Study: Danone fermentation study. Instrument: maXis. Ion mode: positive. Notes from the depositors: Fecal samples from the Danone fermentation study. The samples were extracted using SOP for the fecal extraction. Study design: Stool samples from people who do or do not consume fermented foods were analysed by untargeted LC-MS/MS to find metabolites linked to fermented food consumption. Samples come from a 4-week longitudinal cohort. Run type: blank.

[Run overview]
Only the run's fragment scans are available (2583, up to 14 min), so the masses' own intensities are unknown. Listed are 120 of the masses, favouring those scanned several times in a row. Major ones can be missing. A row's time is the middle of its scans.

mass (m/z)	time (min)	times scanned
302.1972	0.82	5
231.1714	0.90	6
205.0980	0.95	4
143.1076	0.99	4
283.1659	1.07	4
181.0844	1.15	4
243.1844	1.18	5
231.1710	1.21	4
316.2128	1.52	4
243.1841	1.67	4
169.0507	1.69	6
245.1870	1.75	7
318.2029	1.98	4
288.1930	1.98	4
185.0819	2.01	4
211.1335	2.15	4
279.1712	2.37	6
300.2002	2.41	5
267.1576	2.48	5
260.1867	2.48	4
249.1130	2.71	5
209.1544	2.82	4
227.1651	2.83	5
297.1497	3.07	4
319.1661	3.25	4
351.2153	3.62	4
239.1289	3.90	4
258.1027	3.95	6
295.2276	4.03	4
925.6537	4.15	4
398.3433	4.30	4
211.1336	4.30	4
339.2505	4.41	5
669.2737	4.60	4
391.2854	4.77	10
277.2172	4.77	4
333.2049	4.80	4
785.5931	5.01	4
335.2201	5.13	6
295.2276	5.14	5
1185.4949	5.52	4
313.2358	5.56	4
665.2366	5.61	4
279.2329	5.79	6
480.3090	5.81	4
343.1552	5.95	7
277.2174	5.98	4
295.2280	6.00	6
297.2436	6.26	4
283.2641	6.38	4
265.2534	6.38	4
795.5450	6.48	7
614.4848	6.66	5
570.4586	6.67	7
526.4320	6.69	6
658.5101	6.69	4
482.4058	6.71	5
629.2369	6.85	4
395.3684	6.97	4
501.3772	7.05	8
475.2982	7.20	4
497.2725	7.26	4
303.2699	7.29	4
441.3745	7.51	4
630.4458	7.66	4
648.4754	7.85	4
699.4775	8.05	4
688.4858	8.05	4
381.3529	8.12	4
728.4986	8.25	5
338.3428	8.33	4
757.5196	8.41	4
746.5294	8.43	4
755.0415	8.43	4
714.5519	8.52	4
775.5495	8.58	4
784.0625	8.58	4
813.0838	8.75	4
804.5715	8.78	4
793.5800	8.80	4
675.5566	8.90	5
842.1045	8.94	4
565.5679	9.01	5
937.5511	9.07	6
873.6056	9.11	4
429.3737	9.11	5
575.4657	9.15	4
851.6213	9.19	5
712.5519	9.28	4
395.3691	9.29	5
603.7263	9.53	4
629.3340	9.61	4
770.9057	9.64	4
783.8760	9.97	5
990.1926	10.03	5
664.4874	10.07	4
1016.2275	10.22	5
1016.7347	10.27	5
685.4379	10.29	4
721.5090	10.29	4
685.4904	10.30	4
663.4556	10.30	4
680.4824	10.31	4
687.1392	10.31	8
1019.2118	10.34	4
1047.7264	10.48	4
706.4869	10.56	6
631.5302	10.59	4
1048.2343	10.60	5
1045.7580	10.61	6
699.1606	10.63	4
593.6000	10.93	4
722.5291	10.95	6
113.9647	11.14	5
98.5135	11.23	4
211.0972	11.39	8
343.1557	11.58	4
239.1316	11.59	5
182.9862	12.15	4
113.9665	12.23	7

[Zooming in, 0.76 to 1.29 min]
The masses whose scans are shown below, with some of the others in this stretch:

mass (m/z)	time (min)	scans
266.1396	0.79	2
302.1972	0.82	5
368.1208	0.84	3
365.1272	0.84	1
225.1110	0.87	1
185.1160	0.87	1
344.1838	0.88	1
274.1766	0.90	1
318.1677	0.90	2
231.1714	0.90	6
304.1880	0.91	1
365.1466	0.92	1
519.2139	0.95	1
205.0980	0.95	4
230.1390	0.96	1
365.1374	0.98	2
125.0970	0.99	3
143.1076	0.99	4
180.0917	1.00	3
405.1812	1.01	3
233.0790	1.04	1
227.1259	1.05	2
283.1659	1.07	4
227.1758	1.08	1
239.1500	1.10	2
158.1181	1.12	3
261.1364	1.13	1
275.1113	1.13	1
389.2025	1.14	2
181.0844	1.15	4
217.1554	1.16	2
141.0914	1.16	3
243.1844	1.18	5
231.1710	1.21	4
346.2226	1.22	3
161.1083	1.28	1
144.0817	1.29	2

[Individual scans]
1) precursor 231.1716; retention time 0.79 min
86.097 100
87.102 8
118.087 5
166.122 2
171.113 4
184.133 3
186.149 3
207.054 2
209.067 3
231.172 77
Ion C11H23N2O3+, likely [M+H]+ of C11H22N2O3; structure open. Likely class: Carboxylic acids and derivatives. A better scan would help confirm this.
Fragment ions:
  86.097 C5H12N+
  118.087 C5H12NO2+
  231.172 precursor

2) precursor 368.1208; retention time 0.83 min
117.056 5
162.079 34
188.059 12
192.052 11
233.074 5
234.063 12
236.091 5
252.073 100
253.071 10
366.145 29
Ion C14H18N5O7+, likely [M+H]+ of C14H17N5O7; structure open. Likely class: Purine nucleosides.
Possible structures for C14H17N5O7 [M+H]+ (probability):
  O=C(O)CC(Nc1ncnc2c1ncn2C1CC(O)C(CO)O1)C(=O)O (in silico) 0.24
  other 0.76
Fragment ions:
  162.079 C7H8N5+
  188.059 C10H8N2O2+•
  252.073 C9H10N5O4+

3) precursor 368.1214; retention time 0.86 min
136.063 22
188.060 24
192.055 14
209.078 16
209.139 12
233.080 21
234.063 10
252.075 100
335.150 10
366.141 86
Ion C14H18N5O7+, likely [M+H]+ of C14H17N5O7; structure open.
Possible structures for C14H17N5O7 [M+H]+ (probability):
  O=C(O)CC(Nc1ncnc2c1ncn2C1CC(O)C(CO)O1)C(=O)O (in silico) 0.23
  other 0.77
Fragment ions:
  136.063 C5H6N5+
  188.060 C10H8N2O2+•
  209.078 C6H13N2O6+
  233.080 C8H13N2O6+
  252.075 C9H10N5O4+

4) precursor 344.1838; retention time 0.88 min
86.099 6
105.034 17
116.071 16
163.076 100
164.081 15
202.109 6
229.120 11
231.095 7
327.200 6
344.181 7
Tentative composition C18H27NNaO4+.
Fragment ions:
  105.034 C7H5O+
  116.071 C5H10NO2+
  163.076 C10H11O2+
  202.109 C9H16NO4+
  229.120 C13H18NaO2+

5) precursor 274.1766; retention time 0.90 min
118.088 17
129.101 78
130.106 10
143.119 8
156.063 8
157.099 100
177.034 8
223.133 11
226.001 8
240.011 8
Tentative composition C12H24N3O4+.

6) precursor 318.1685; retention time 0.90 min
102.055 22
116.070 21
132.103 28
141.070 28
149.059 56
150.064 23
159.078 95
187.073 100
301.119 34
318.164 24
Tentative composition C13H24N3O6+. This spectrum alone may not be enough to confirm it.
Fragment ions:
  102.055 C4H8NO2+
  116.070 C5H10NO2+
  132.103 C6H14NO2+
  141.070 C11H9+
  159.078 C6H11N2O3+
  187.073 C7H11N2O4+
  318.164 precursor

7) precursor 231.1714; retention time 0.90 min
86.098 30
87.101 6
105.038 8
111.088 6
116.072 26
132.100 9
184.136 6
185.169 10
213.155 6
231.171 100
Ion C11H23N2O3+, likely [M+H]+ of C11H22N2O3; structure open.

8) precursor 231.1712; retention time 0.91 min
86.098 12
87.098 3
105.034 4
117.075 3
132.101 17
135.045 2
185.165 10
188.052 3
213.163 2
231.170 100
Ion C11H23N2O3+, likely [M+H]+ of C11H22N2O3; structure open.

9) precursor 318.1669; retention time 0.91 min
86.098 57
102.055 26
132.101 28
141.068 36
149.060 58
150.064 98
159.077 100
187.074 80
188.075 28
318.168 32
Tentative composition C13H24N3O6+.
Possible structures for C13H23N3O6 [M+H]+ (probability):
  Gly-Glu-Leu, CC(C)CC(NC(=O)C(CCC(=O)O)NC(=O)CN)C(=O)O 0.10
  Asp-Ala-Ile, CCC(C)C(NC(=O)C(C)NC(=O)C(N)CC(=O)O)C(=O)O 0.08
  Gly-Glu-Ile, CCC(C)C(NC(=O)C(CCC(=O)O)NC(=O)CN)C(=O)O 0.08
  Glu-Gly-Leu, CC(C)CC(NC(=O)CNC(=O)C(N)CCC(=O)O)C(=O)O 0.05
  Ala-Asp-Leu, CC(C)CC(NC(=O)C(CC(=O)O)NC(=O)C(C)N)C(=O)O 0.04
  other 0.65
Fragment ions:
  86.098 C5H12N+
  102.055 C4H8NO2+
  159.077 C6H11N2O3+
  187.074 C7H11N2O4+
  318.168 precursor

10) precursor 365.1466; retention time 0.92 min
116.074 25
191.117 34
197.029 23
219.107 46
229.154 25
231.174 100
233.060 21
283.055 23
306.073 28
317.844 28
Precursor loses C3H9N to 306.073. No confident formula. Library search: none.

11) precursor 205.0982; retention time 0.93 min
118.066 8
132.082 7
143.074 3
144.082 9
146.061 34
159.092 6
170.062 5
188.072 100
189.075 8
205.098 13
C11H12N2O2, seen as [M+H]+. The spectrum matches Tryptophan, NC(Cc1c[nH]c2ccccc12)C(=O)O (MSI level 2). Ambiguous: O=C(O)CNCc1c[nH]c2ccccc12 fits too. Class: Organoheterocyclic compounds / Indoles and derivatives.
Fragment ions:
  118.066 C8H8N+ loss of C3H5NO2
  132.082 C9H10N+ loss of C2H3NO2
  144.082 C10H10N+ loss of CH3NO2
  146.061 C9H8NO+ loss of C2H5NO
  159.092 C10H11N2+ loss of CH2O2
  170.062 C11H8NO+ loss of H2O + NH3
  188.072 C11H10NO2+ loss of NH3
  205.098 precursor

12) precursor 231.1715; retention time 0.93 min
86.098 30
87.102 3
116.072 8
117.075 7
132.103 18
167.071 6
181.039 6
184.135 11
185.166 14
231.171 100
Ion C11H23N2O3+, likely [M+H]+ of C11H22N2O3; structure open. Likely class: Carboxylic acids and derivatives.
Possible structures for C11H22N2O3 [M+H]+ (probability):
  2-(5-aminopentanoylamino)-4-methylpentanoic acid, CC(C)CC(NC(=O)CCCCN)C(=O)O 0.09
  Valylleucine, CC(C)CC(NC(=O)C(N)C(C)C)C(=O)O 0.07
  other 0.84
Fragment ions:
  86.098 C5H12N+
  116.072 C5H10NO2+
  132.103 C6H14NO2+ loss of C5H9NO
  184.135 C10H18NO2+ loss of CH5NO
  185.166 C10H21N2O+ loss of CH2O2
  231.171 precursor

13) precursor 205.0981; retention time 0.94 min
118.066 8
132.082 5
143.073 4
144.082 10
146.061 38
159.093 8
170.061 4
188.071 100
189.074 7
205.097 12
[M+H]+, C11H12N2O2, NC(Cc1c[nH]c2ccccc12)C(=O)O, Tryptophan [level 2] The spectrum does not separate it from O=C(O)CNCc1c[nH]c2ccccc12. (Organoheterocyclic compounds / Indoles and derivatives).
Fragment ions:
  118.066 C8H8N+ loss of C3H5NO2
  132.082 C9H10N+ loss of C2H3NO2
  144.082 C10H10N+ loss of CH3NO2
  146.061 C9H8NO+ loss of C2H5NO
  159.093 C10H11N2+ loss of CH2O2
  170.061 C11H8NO+ loss of H2O + NH3
  188.071 C11H10NO2+ loss of NH3
  205.097 precursor

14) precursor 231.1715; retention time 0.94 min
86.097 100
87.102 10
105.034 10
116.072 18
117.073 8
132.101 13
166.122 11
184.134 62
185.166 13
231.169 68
Precursor loses CH2O2 to 185.166. Formula candidates: C11H23N2O3+, score 0.70. Top candidate: [M+H]+ of C11H22N2O3. If C11H23N2O3+: fragment formulas: 185.166 C10H21N2O+, 184.134 C10H18NO2+, 116.072 C5H10NO2+, 105.034 C7H5O+, 86.097 C5H12N+. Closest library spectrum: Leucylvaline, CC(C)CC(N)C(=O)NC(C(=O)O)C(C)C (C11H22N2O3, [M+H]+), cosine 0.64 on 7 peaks; too weak to name it.

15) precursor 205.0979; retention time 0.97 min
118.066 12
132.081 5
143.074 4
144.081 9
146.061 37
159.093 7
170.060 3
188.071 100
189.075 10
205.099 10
C11H12N2O2, seen as [M+H]+. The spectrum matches Tryptophan, c12ccccc1c(CC(N)C(=O)O)c[nH]2 (MSI level 2). Ambiguous: O=C(O)CNCc1c[nH]c2ccccc12 fits too. Class: Organoheterocyclic compounds > Indoles and derivatives.
Fragment ions:
  118.066 C8H8N+ loss of C3H5NO2
  132.081 C9H10N+ loss of C2H3NO2
  144.081 C10H10N+ loss of CH3NO2
  146.061 C9H8NO+ loss of C2H5NO
  159.093 C10H11N2+ loss of CH2O2
  170.060 C11H8NO+ loss of H2O + NH3
  188.071 C11H10NO2+ loss of NH3
  205.099 precursor

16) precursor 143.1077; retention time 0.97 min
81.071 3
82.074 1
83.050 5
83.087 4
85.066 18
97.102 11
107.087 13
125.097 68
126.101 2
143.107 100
Ion formula C8H15O2+; adduct and structure open. Likely class: Lactones.
Fragment ions:
  83.050 C5H7O+ loss of C3H8O
  85.066 C5H9O+ loss of C3H6O
  97.102 C7H13+ loss of CH2O2
  107.087 C8H11+ loss of 2 H2O
  125.097 C8H13O+ loss of H2O
  143.107 precursor

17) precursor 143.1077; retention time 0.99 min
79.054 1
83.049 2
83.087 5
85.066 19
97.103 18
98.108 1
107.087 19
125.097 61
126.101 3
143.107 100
Ion formula C8H15O2+; adduct and structure open. Likely class: Lactones.
Fragment ions:
  83.087 C6H11+ loss of C2H4O2
  85.066 C5H9O+ loss of C3H6O
  97.103 C7H13+ loss of CH2O2
  107.087 C8H11+ loss of 2 H2O
  125.097 C8H13O+ loss of H2O
  143.107 precursor

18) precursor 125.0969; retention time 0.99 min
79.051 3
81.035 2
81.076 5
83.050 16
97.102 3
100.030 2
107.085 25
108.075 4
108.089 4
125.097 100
Ion C8H13O+, likely [M+H]+ of C8H12O; structure open. A better scan would help confirm this.
Possible structures for C8H12O [M+H]+ (probability):
  3,6-dimethylcyclohex-3-en-1-one, CC1=CCC(C)C(=O)C1 0.17
  6-Methyl-3,5-heptadien-2-one, CC(=O)C=CC=C(C)C 0.16
  4,6-dimethylcyclohex-3-en-1-one, CC1=CCC(=O)C(C)C1 0.05
  3,5,5-trimethyl-2-cyclopenten-1-one, CC1=CC(=O)C(C)(C)C1 0.03
  other 0.59
Fragment ions:
  83.050 C5H7O+ loss of C3H6
  97.102 C7H13+ loss of CO
  107.085 C8H11+ loss of H2O
  125.097 precursor

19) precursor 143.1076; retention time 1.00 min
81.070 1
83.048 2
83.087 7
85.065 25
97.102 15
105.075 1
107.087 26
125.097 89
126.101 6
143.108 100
Ion formula C8H15O2+; adduct and structure open. Likely class: Lactones.
Fragment ions:
  85.065 C5H9O+ loss of C3H6O
  97.102 C7H13+ loss of CH2O2
  107.087 C8H11+ loss of 2 H2O
  125.097 C8H13O+ loss of H2O
  143.108 precursor

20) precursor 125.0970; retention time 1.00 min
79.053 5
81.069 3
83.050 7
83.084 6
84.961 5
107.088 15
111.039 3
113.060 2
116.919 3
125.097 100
Tentative composition C8H13O+. A better scan would help confirm this.

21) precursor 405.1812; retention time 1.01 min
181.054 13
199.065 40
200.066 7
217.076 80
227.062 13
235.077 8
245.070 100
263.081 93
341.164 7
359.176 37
Tentative composition C24H25N2O4+. A better scan would help confirm this.
Fragment ions:
  199.065 C12H9NO2+•
  217.076 C15H9N2+
  235.077 C16H11O2+
  245.070 C13H11NO4+•
  263.081 C16H11N2O2+
  359.176 C23H23N2O2+ loss of CH2O2

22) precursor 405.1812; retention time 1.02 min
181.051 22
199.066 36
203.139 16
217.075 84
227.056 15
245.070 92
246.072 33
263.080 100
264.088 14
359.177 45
Tentative composition C24H25N2O4+. A better scan would help confirm this.
Fragment ions:
  181.051 C9H9O4+
  217.075 C12H11NO3+•
  245.070 C13H11NO4+•
  359.177 C23H23N2O2+ loss of CH2O2

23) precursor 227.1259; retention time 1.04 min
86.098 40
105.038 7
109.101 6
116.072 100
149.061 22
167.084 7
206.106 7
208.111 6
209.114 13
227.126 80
Low-mass fragments fit 109.101 C8H13+. No confident formula. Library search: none.

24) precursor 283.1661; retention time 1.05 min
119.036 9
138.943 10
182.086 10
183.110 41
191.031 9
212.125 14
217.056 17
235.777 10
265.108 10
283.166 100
No confident formula. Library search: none.

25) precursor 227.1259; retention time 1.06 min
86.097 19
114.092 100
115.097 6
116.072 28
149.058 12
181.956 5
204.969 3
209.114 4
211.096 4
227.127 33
Low-mass fragments fit 86.097 C5H12N+. No confident formula. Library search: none.

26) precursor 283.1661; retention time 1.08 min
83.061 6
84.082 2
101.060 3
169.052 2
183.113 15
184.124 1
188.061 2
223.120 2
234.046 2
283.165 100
Tentative composition C14H23N2O4+. This spectrum alone may not be enough to confirm it.
Fragment ions:
  83.061 C4H7N2+
  84.082 C5H10N+
  101.060 C5H9O2+
  169.052 C11H7NO+•
  183.113 C9H15N2O2+
  223.120 C12H17NO3+•
  283.165 precursor

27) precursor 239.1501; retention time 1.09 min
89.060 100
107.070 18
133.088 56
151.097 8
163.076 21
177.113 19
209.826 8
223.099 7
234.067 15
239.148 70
Low-mass fragments fit 107.070 C4H11O3+, 89.060 C4H9O2+. No confident formula. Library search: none.

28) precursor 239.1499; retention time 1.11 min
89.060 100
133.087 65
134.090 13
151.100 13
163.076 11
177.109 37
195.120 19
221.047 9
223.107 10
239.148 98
Low-mass fragments fit 133.087 C6H13O3+, 89.060 C4H9O2+. No confident formula. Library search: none.

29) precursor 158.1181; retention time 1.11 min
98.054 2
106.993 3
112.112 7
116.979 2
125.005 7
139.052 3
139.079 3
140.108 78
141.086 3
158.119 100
Ion formula C8H16NO2+; adduct and structure open. A better scan would help confirm this.
Fragment ions:
  112.112 C7H14N+ loss of CH2O2
  140.108 C8H14NO+ loss of H2O
  158.119 precursor

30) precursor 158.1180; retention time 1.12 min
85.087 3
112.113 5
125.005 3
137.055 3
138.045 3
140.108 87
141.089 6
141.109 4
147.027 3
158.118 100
Tentative composition C8H16NO2+. Another ion of the same compound would help confirm this.

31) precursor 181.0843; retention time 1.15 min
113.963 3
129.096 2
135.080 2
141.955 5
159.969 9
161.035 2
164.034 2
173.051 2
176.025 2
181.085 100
Reads as inorganic or metal-containing ion. A better scan would help confirm this.

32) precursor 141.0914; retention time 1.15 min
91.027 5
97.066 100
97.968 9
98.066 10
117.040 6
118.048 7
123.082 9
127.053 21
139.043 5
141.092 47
Ion formula C8H13O2+; adduct and structure open.
Possible structures for C8H12O2 [M+H]+ (probability):
  1-methyl-8-oxabicyclo[3.2.1]oct-6-en-3-ol, CC12C=CC(CC(O)C1)O2 0.13
  1,4-dioxaspiro[4.5]dec-6-ene, C1=CC2(CCC1)OCCO2 0.04
  other 0.83
Fragment ions:
  97.066 C6H9O+ loss of C2H4O
  123.082 C8H11O+ loss of H2O
  141.092 precursor

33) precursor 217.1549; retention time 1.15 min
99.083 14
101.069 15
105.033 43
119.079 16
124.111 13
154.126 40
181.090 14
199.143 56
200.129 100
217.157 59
Ion C10H21N2O3+, likely [M+H]+ of C10H20N2O3; structure open.

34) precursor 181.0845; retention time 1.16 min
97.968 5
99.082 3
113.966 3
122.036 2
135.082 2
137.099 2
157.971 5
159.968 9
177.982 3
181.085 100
Reads as inorganic or metal-containing ion. A better scan would help confirm this.

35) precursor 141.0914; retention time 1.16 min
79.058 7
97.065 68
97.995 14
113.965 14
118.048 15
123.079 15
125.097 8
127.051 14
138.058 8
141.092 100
Ion formula C8H13O2+; adduct and structure open.

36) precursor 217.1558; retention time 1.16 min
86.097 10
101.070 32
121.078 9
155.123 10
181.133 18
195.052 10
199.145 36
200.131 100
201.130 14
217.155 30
Tentative composition C10H21N2O3+.

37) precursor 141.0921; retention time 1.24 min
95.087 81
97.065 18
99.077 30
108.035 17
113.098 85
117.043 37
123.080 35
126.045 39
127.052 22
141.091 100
Ion formula C8H13O2+; adduct and structure open.

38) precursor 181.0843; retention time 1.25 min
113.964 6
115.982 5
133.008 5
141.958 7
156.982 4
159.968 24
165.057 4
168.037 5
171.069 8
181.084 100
Reads as inorganic or metal-containing ion. A better scan would help confirm this.

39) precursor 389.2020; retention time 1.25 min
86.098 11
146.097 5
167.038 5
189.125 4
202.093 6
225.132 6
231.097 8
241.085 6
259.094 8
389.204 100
Low-mass fragments fit 146.097 C10H12N+, 86.098 C5H12N+. No confident formula. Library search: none.

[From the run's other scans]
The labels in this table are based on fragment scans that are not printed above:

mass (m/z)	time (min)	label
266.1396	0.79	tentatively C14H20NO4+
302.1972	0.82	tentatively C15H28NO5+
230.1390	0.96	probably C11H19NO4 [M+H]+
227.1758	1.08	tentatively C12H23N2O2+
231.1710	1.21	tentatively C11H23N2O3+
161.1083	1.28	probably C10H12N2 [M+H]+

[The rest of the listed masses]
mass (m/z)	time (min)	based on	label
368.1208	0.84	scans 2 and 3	probably C14H17N5O7 [M+H]+
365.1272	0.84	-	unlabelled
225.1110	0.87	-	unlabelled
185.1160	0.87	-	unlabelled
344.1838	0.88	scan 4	tentatively C18H27NNaO4+
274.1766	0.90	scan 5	tentatively C12H24N3O4+
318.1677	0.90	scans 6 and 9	tentatively C13H24N3O6+
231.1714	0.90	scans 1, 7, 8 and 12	probably C11H22N2O3 [M+H]+
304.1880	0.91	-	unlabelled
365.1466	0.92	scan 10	unlabelled
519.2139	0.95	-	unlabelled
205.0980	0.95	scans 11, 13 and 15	putatively Tryptophan or an isomer, C11H12N2O2 [M+H]+
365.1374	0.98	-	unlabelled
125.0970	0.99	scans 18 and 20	probably C8H12O [M+H]+
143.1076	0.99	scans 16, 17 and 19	C8H15O2+
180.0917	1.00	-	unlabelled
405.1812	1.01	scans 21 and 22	tentatively C24H25N2O4+
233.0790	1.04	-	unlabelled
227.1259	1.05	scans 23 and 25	unlabelled
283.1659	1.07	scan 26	tentatively C14H23N2O4+
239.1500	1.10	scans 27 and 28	unlabelled
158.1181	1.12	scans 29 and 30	probably C8H16NO2+
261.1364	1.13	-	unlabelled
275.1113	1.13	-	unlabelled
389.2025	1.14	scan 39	unlabelled
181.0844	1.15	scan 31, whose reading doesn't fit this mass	unlabelled
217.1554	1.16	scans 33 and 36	probably C10H20N2O3 [M+H]+
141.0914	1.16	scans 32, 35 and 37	C8H13O2+
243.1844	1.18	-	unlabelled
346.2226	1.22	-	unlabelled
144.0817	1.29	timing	probably [M+H-NH3]+ of the molecule that gives 161.1083 (C10H12N2)

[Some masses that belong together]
- At 1.28 min, 2 masses probably come from one molecule, C10H12N2: 161.1083 [M+H]+ and 144.0817 [M+H-NH3]+.